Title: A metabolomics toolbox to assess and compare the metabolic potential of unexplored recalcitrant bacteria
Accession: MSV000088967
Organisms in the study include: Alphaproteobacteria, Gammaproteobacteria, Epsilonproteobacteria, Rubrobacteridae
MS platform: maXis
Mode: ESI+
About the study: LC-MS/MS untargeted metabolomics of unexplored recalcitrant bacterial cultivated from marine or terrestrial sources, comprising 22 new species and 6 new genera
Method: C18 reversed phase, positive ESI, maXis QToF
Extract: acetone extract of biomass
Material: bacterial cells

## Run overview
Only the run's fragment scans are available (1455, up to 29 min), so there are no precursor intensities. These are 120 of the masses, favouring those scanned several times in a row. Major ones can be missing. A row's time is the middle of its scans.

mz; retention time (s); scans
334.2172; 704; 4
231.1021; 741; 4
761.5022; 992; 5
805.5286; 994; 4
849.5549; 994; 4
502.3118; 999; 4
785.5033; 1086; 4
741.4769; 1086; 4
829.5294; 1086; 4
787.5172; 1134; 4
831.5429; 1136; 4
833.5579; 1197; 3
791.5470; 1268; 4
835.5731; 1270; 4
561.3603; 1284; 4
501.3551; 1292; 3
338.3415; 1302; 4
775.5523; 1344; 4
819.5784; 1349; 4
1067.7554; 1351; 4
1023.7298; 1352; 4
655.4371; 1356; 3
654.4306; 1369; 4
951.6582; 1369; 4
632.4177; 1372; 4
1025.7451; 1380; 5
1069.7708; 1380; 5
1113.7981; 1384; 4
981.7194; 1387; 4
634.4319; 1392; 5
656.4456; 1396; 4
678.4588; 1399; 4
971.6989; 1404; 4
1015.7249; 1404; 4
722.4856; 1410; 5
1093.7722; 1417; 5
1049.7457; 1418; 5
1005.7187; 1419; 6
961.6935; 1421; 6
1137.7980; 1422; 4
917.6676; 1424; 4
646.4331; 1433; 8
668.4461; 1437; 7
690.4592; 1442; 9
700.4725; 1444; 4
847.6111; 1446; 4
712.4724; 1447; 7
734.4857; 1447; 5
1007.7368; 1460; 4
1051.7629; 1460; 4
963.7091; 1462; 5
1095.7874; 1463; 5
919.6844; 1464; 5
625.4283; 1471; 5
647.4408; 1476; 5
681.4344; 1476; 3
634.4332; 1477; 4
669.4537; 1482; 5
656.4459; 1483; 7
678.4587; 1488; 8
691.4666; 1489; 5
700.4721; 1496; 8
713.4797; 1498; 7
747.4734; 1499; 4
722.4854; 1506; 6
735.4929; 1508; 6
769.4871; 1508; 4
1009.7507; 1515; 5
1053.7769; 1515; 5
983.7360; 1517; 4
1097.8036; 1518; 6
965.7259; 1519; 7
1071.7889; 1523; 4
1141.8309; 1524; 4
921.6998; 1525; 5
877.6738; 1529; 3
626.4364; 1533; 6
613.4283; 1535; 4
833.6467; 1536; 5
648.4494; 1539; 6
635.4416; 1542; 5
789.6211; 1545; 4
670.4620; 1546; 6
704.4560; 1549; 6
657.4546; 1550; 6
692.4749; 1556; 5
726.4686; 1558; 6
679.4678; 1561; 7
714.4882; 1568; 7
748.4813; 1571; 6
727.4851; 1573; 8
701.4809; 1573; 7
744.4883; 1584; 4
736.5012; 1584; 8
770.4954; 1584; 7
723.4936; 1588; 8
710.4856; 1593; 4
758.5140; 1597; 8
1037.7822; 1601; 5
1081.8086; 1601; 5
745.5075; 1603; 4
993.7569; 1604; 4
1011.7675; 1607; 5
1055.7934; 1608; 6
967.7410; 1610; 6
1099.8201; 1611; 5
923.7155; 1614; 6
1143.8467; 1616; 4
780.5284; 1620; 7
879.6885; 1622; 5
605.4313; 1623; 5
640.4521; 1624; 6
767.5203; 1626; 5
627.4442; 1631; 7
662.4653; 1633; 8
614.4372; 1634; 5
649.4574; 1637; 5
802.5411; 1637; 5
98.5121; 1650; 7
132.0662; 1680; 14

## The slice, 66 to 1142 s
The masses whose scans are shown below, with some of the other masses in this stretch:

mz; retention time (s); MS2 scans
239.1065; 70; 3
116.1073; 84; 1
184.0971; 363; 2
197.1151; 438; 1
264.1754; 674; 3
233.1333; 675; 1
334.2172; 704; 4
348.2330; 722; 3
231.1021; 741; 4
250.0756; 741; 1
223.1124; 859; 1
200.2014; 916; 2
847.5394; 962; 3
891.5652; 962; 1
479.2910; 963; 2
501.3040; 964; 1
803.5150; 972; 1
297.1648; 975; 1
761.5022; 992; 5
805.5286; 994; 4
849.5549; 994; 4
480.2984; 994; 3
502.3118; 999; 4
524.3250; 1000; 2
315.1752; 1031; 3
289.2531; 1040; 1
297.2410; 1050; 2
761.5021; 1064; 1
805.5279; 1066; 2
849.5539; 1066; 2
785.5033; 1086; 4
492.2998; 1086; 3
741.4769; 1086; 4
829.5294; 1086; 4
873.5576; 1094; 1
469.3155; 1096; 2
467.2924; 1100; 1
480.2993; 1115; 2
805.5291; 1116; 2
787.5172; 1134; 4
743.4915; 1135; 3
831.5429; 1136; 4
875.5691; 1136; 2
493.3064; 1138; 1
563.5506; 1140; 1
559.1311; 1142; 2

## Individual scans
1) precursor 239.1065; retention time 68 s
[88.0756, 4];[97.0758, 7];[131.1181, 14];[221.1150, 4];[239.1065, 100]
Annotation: 4-(2-Hydroxyethyl)-1-piperazineethanesulfonic acid, O=S(=O)(O)CCN1CCN(CCO)CC1; C8H18N2O4S, [M+H]+. No standard was run. Confidence 0.96. Likely class: Diazinanes.
Candidates for C8H18N2O4S [M+H]+, with the chance of each: 4-(2-Hydroxyethyl)-1-piperazineethanesulfonic acid, O=S(=O)(O)CCN1CCN(CCO)CC1, p=0.96; other, p=0.04

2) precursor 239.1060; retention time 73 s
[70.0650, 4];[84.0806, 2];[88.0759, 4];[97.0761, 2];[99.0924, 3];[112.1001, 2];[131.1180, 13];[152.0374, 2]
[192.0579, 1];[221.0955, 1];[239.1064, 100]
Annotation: Peaks explained: 131.1180 C6H15N2O+, 70.0650 C4H8N+. Putatively 4-(2-Hydroxyethyl)-1-piperazineethanesulfonic acid (C8H18N2O4S, [M+H]+): O=S(=O)([O-])CCN1CC[NH+](CCO)CC1. (Diazinanes)

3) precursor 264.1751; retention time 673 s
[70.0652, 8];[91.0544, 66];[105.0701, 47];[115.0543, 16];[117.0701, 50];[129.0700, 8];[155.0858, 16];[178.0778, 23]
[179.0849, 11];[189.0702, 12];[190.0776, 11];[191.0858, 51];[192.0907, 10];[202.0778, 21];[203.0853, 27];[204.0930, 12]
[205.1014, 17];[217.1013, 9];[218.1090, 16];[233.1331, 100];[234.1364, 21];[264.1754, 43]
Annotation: Assigned ions: 233.1331 C18H17+, 191.0858 C15H11+, 91.0544 C7H7+. Ion formula C19H22N+; adduct and structure open. Confidence 1.00. Likely class: Dibenzocycloheptenes.

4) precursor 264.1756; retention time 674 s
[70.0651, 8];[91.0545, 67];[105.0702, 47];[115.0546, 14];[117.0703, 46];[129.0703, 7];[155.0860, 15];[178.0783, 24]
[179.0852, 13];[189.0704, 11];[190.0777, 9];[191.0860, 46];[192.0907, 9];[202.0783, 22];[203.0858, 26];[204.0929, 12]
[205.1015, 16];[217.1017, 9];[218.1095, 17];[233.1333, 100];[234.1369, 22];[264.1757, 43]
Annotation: Fragments: 233.1333 C18H17+, 105.0702 C8H9+, 91.0545 C7H7+. Ion formula C19H22N+; adduct and structure open. Confidence 1.00. Likely class: Dibenzocycloheptenes.

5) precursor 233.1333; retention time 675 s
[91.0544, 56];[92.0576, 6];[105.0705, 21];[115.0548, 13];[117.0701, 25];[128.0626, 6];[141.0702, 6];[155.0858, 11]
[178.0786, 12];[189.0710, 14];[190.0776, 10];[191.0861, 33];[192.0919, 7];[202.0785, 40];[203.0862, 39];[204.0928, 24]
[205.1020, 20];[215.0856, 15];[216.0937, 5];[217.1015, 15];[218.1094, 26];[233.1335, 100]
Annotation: Fragment formulas: 203.0862 C16H11+, 191.0861 C15H11+, 117.0701 C9H9+, 91.0544 C7H7+. Ion formula C18H17+; adduct and structure open. Confidence 1.00.

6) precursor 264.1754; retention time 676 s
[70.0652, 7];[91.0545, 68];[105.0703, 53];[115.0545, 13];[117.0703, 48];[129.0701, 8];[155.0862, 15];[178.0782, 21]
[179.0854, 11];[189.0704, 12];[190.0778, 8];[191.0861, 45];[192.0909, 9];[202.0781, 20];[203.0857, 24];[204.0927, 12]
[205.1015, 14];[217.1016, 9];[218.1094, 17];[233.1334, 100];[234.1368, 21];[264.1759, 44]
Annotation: Fragment formulas: 233.1334 C18H17+, 105.0703 C8H9+, 91.0545 C7H7+. Ion formula C19H22N+; adduct and structure open. Confidence 1.00. Likely class: Dibenzocycloheptenes.

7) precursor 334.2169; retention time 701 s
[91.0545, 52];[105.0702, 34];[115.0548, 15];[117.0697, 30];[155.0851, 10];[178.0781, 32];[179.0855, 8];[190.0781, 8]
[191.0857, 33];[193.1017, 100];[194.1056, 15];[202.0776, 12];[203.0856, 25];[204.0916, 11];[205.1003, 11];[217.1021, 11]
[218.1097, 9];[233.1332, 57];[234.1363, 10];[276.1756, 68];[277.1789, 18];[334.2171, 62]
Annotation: Peaks explained: 276.1756 C20H22N+, 233.1332 C18H17+, 193.1017 C15H13+, 191.0857 C15H11+, 105.0702 C8H9+, 91.0545 C7H7+. C23H28NO+; most likely C23H27NO as [M+H]+. No structure assigned. Confidence 0.95. Likely class: Dibenzocycloheptenes.
Candidates for C23H27NO [M+H]+, with the chance of each: CC(=O)CCN(C)CCC=C1c2ccccc2CCc2ccccc21 (in silico), p=0.10; other, p=0.90

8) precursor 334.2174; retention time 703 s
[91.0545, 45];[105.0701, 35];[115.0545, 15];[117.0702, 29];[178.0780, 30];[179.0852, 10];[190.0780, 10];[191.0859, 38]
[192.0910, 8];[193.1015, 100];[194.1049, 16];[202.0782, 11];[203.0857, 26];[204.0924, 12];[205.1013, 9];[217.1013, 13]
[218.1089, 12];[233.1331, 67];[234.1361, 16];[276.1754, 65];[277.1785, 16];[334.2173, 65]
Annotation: Fragment formulas: 276.1754 C20H22N+, 233.1331 C18H17+, 193.1015 C15H13+, 191.0859 C15H11+, 105.0701 C8H9+, 91.0545 C7H7+. C23H28NO+; most likely C23H27NO as [M+H]+. No structure assigned. Confidence 0.95. Likely class: Dibenzocycloheptenes.
Candidates for C23H27NO [M+H]+, with the chance of each: CC(=O)CCN(C)CCC=C1c2ccccc2CCc2ccccc21 (in silico), p=0.10; other, p=0.90

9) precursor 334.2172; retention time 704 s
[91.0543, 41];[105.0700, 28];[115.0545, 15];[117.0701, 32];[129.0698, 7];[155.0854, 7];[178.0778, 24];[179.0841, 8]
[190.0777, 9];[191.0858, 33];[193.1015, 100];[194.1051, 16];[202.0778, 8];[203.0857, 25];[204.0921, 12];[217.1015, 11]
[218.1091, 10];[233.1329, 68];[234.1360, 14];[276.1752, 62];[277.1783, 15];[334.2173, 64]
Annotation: Fragment formulas: 276.1752 C20H22N+, 233.1329 C18H17+, 193.1015 C15H13+. C23H28NO+; most likely C23H27NO as [M+H]+. No structure assigned. Confidence 0.95. Likely class: Dibenzocycloheptenes.
Candidates for C23H27NO [M+H]+, with the chance of each: CC(=O)CCN(C)CCC=C1c2ccccc2CCc2ccccc21 (in silico), p=0.10; other, p=0.90

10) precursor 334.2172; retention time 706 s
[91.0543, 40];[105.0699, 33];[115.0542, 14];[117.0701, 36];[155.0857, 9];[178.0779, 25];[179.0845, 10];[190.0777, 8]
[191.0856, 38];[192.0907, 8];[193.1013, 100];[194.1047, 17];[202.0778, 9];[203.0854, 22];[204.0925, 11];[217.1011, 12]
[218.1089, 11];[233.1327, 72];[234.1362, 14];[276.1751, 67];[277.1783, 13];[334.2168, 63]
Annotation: Assigned ions: 276.1751 C20H22N+, 233.1327 C18H17+, 193.1013 C15H13+, 191.0856 C15H11+, 117.0701 C9H9+, 91.0543 C7H7+. C23H28NO+; most likely C23H27NO as [M+H]+. No structure assigned. Confidence 0.95. Likely class: Dibenzocycloheptenes.
Candidates for C23H27NO [M+H]+, with the chance of each: CC(=O)CCN(C)CCC=C1c2ccccc2CCc2ccccc21 (in silico), p=0.10; other, p=0.90

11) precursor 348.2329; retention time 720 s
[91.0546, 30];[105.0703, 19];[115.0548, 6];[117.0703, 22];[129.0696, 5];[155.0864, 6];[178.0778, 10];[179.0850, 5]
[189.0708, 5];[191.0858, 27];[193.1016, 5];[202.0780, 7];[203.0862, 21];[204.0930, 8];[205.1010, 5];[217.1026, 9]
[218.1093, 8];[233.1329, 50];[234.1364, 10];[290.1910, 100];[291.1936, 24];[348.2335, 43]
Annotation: Assigned product ions: 290.1910 C21H24N+, 233.1329 C18H17+, 191.0858 C15H11+, 91.0546 C7H7+. C24H30NO+; most likely C24H29NO as [M+H]+. No structure assigned. Confidence 0.91. Likely class: Dibenzocycloheptenes.

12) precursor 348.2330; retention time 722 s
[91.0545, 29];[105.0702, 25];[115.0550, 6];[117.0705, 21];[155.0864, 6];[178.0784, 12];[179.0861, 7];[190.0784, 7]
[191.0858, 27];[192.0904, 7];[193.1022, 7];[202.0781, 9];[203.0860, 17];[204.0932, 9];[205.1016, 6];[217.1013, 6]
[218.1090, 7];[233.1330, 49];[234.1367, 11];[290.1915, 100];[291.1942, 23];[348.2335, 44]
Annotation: Peaks explained: 290.1915 C21H24N+, 233.1330 C18H17+, 191.0858 C15H11+, 117.0705 C9H9+, 105.0702 C8H9+, 91.0545 C7H7+. C24H30NO+; most likely C24H29NO as [M+H]+. No structure assigned. Confidence 0.91. Likely class: Dibenzocycloheptenes.

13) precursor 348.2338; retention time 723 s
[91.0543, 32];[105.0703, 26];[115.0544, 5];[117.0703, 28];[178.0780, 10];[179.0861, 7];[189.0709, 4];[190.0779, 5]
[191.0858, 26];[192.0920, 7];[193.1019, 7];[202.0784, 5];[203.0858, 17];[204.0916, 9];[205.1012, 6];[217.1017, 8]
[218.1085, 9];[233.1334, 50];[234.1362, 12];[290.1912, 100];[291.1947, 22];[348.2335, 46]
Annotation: Assigned product ions: 290.1912 C21H24N+, 233.1334 C18H17+, 191.0858 C15H11+, 117.0703 C9H9+, 105.0703 C8H9+, 91.0543 C7H7+. C24H30NO+; most likely C24H29NO as [M+H]+. No structure assigned. Confidence 0.91. Likely class: Dibenzocycloheptenes.

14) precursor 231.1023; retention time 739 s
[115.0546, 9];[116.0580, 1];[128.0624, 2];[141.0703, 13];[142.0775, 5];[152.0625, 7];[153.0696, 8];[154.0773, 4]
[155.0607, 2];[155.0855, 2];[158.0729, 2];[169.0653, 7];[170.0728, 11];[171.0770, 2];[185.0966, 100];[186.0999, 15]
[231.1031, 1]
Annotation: Assigned ions: 185.0966 C13H13O+, 153.0696 C12H9+, 141.0703 C11H9+, 115.0546 C9H7+. C14H15O3+; most likely C14H14O3 as [M+H]+. No structure assigned. Confidence 1.00. Likely class: Naphthalenes.

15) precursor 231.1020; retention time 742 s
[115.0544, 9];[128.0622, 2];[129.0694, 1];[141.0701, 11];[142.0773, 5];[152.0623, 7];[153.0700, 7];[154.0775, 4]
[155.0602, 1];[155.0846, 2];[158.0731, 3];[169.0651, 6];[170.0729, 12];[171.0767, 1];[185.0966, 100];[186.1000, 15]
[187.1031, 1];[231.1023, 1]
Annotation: Peaks explained: 185.0966 C13H13O+, 141.0701 C11H9+. C14H15O3+; most likely C14H14O3 as [M+H]+. No structure assigned. Confidence 1.00. Likely class: Naphthalenes.

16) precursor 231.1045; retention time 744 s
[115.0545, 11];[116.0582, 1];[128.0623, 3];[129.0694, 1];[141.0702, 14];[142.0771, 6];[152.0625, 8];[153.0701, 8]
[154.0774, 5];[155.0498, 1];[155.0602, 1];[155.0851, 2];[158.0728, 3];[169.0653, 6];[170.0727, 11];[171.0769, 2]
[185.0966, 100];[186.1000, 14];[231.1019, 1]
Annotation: Fragments: 185.0966 C13H13O+, 141.0702 C11H9+, 115.0545 C9H7+. Ion formula C14H15O3+; adduct and structure open. Confidence 0.91.

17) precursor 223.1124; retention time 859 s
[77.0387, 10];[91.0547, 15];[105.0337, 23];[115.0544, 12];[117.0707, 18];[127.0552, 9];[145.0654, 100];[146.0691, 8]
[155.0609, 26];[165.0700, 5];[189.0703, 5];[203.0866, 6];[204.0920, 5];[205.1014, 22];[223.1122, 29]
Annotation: Fragment formulas: 205.1014 C16H13+, 145.0654 C10H9O+, 117.0707 C9H9+, 115.0544 C9H7+, 105.0337 C7H5O+, 91.0547 C7H7+. C16H15O+; most likely C16H14O as [M+H]+. No structure assigned. Confidence 0.98.

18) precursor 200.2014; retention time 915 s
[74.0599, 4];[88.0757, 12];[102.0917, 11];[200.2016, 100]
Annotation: Fragment formulas: 102.0917 C5H12NO+, 88.0757 C4H10NO+. C12H26NO+; most likely C12H25NO as [M+H]+. No structure assigned. Confidence 0.98.
Candidates for C12H25NO [M+H]+, with the chance of each: Dodecanamide, CCCCCCCCCCCC(N)=O, p=0.39; N-(8-methylnonyl)acetamide, CC(=O)NCCCCCCCC(C)C, p=0.06; other, p=0.55

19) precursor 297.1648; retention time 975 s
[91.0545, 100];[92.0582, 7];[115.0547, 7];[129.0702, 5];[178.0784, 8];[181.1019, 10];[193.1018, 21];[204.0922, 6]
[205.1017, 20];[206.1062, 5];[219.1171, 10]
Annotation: Peaks explained: 219.1171 C17H15+, 205.1017 C16H13+, 193.1018 C15H13+, 181.1019 C14H13+, 115.0547 C9H7+, 91.0545 C7H7+. Ion formula C23H21+; adduct and structure open. Confidence 0.94.

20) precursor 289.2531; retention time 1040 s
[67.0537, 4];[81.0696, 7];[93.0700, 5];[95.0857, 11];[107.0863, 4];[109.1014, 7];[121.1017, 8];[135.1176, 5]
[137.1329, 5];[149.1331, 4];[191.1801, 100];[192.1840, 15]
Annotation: Assigned product ions: 191.1801 C14H23+, 121.1017 C9H13+, 95.0857 C7H11+. Ion formula C20H33O+; adduct and structure open. Confidence 1.00.

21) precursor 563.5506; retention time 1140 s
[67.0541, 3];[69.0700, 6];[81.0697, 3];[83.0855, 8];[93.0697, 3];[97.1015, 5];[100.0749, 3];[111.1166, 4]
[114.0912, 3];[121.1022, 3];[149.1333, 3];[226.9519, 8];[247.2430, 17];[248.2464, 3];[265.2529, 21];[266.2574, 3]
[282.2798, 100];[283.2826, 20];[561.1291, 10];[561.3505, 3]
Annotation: Assigned product ions: 282.2798 C18H36NO+, 265.2529 C18H33O+, 247.2430 C18H31+, 83.0855 C6H11+. Ion formula C36H71N2O2+; adduct and structure open. Confidence 1.00. Likely class: Fatty Acyls.

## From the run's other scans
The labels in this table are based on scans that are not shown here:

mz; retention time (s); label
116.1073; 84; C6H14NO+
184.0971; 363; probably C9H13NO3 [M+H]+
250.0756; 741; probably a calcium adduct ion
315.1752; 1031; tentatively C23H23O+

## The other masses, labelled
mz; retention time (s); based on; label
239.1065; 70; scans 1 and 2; 4-(2-Hydroxyethyl)-1-piperazineethanesulfonic acid, C8H18N2O4S [M+H]+, usually a lab contaminant
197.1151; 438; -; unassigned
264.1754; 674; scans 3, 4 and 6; C19H22N+
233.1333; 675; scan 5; C18H17+
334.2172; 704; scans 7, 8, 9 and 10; probably C23H27NO [M+H]+
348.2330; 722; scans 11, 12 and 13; probably C24H29NO [M+H]+
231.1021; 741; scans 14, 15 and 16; probably C14H14O3 [M+H]+
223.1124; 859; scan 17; probably C16H14O [M+H]+
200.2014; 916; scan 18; probably C12H25NO [M+H]+
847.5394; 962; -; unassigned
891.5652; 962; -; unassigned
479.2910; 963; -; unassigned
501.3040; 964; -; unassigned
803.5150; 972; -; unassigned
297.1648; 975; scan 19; C23H21+
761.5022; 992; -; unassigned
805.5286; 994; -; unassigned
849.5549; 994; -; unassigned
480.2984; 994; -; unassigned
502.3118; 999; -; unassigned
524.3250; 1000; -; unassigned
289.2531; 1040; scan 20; C20H33O+
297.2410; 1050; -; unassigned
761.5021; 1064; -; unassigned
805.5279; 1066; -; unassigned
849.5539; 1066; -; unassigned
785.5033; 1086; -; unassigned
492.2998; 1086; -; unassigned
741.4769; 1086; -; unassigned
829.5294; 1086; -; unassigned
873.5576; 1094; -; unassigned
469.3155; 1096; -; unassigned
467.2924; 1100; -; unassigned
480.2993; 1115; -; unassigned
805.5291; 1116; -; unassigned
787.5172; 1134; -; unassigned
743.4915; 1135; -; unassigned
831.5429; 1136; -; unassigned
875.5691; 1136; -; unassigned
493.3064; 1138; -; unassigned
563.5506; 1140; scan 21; C36H71N2O2+
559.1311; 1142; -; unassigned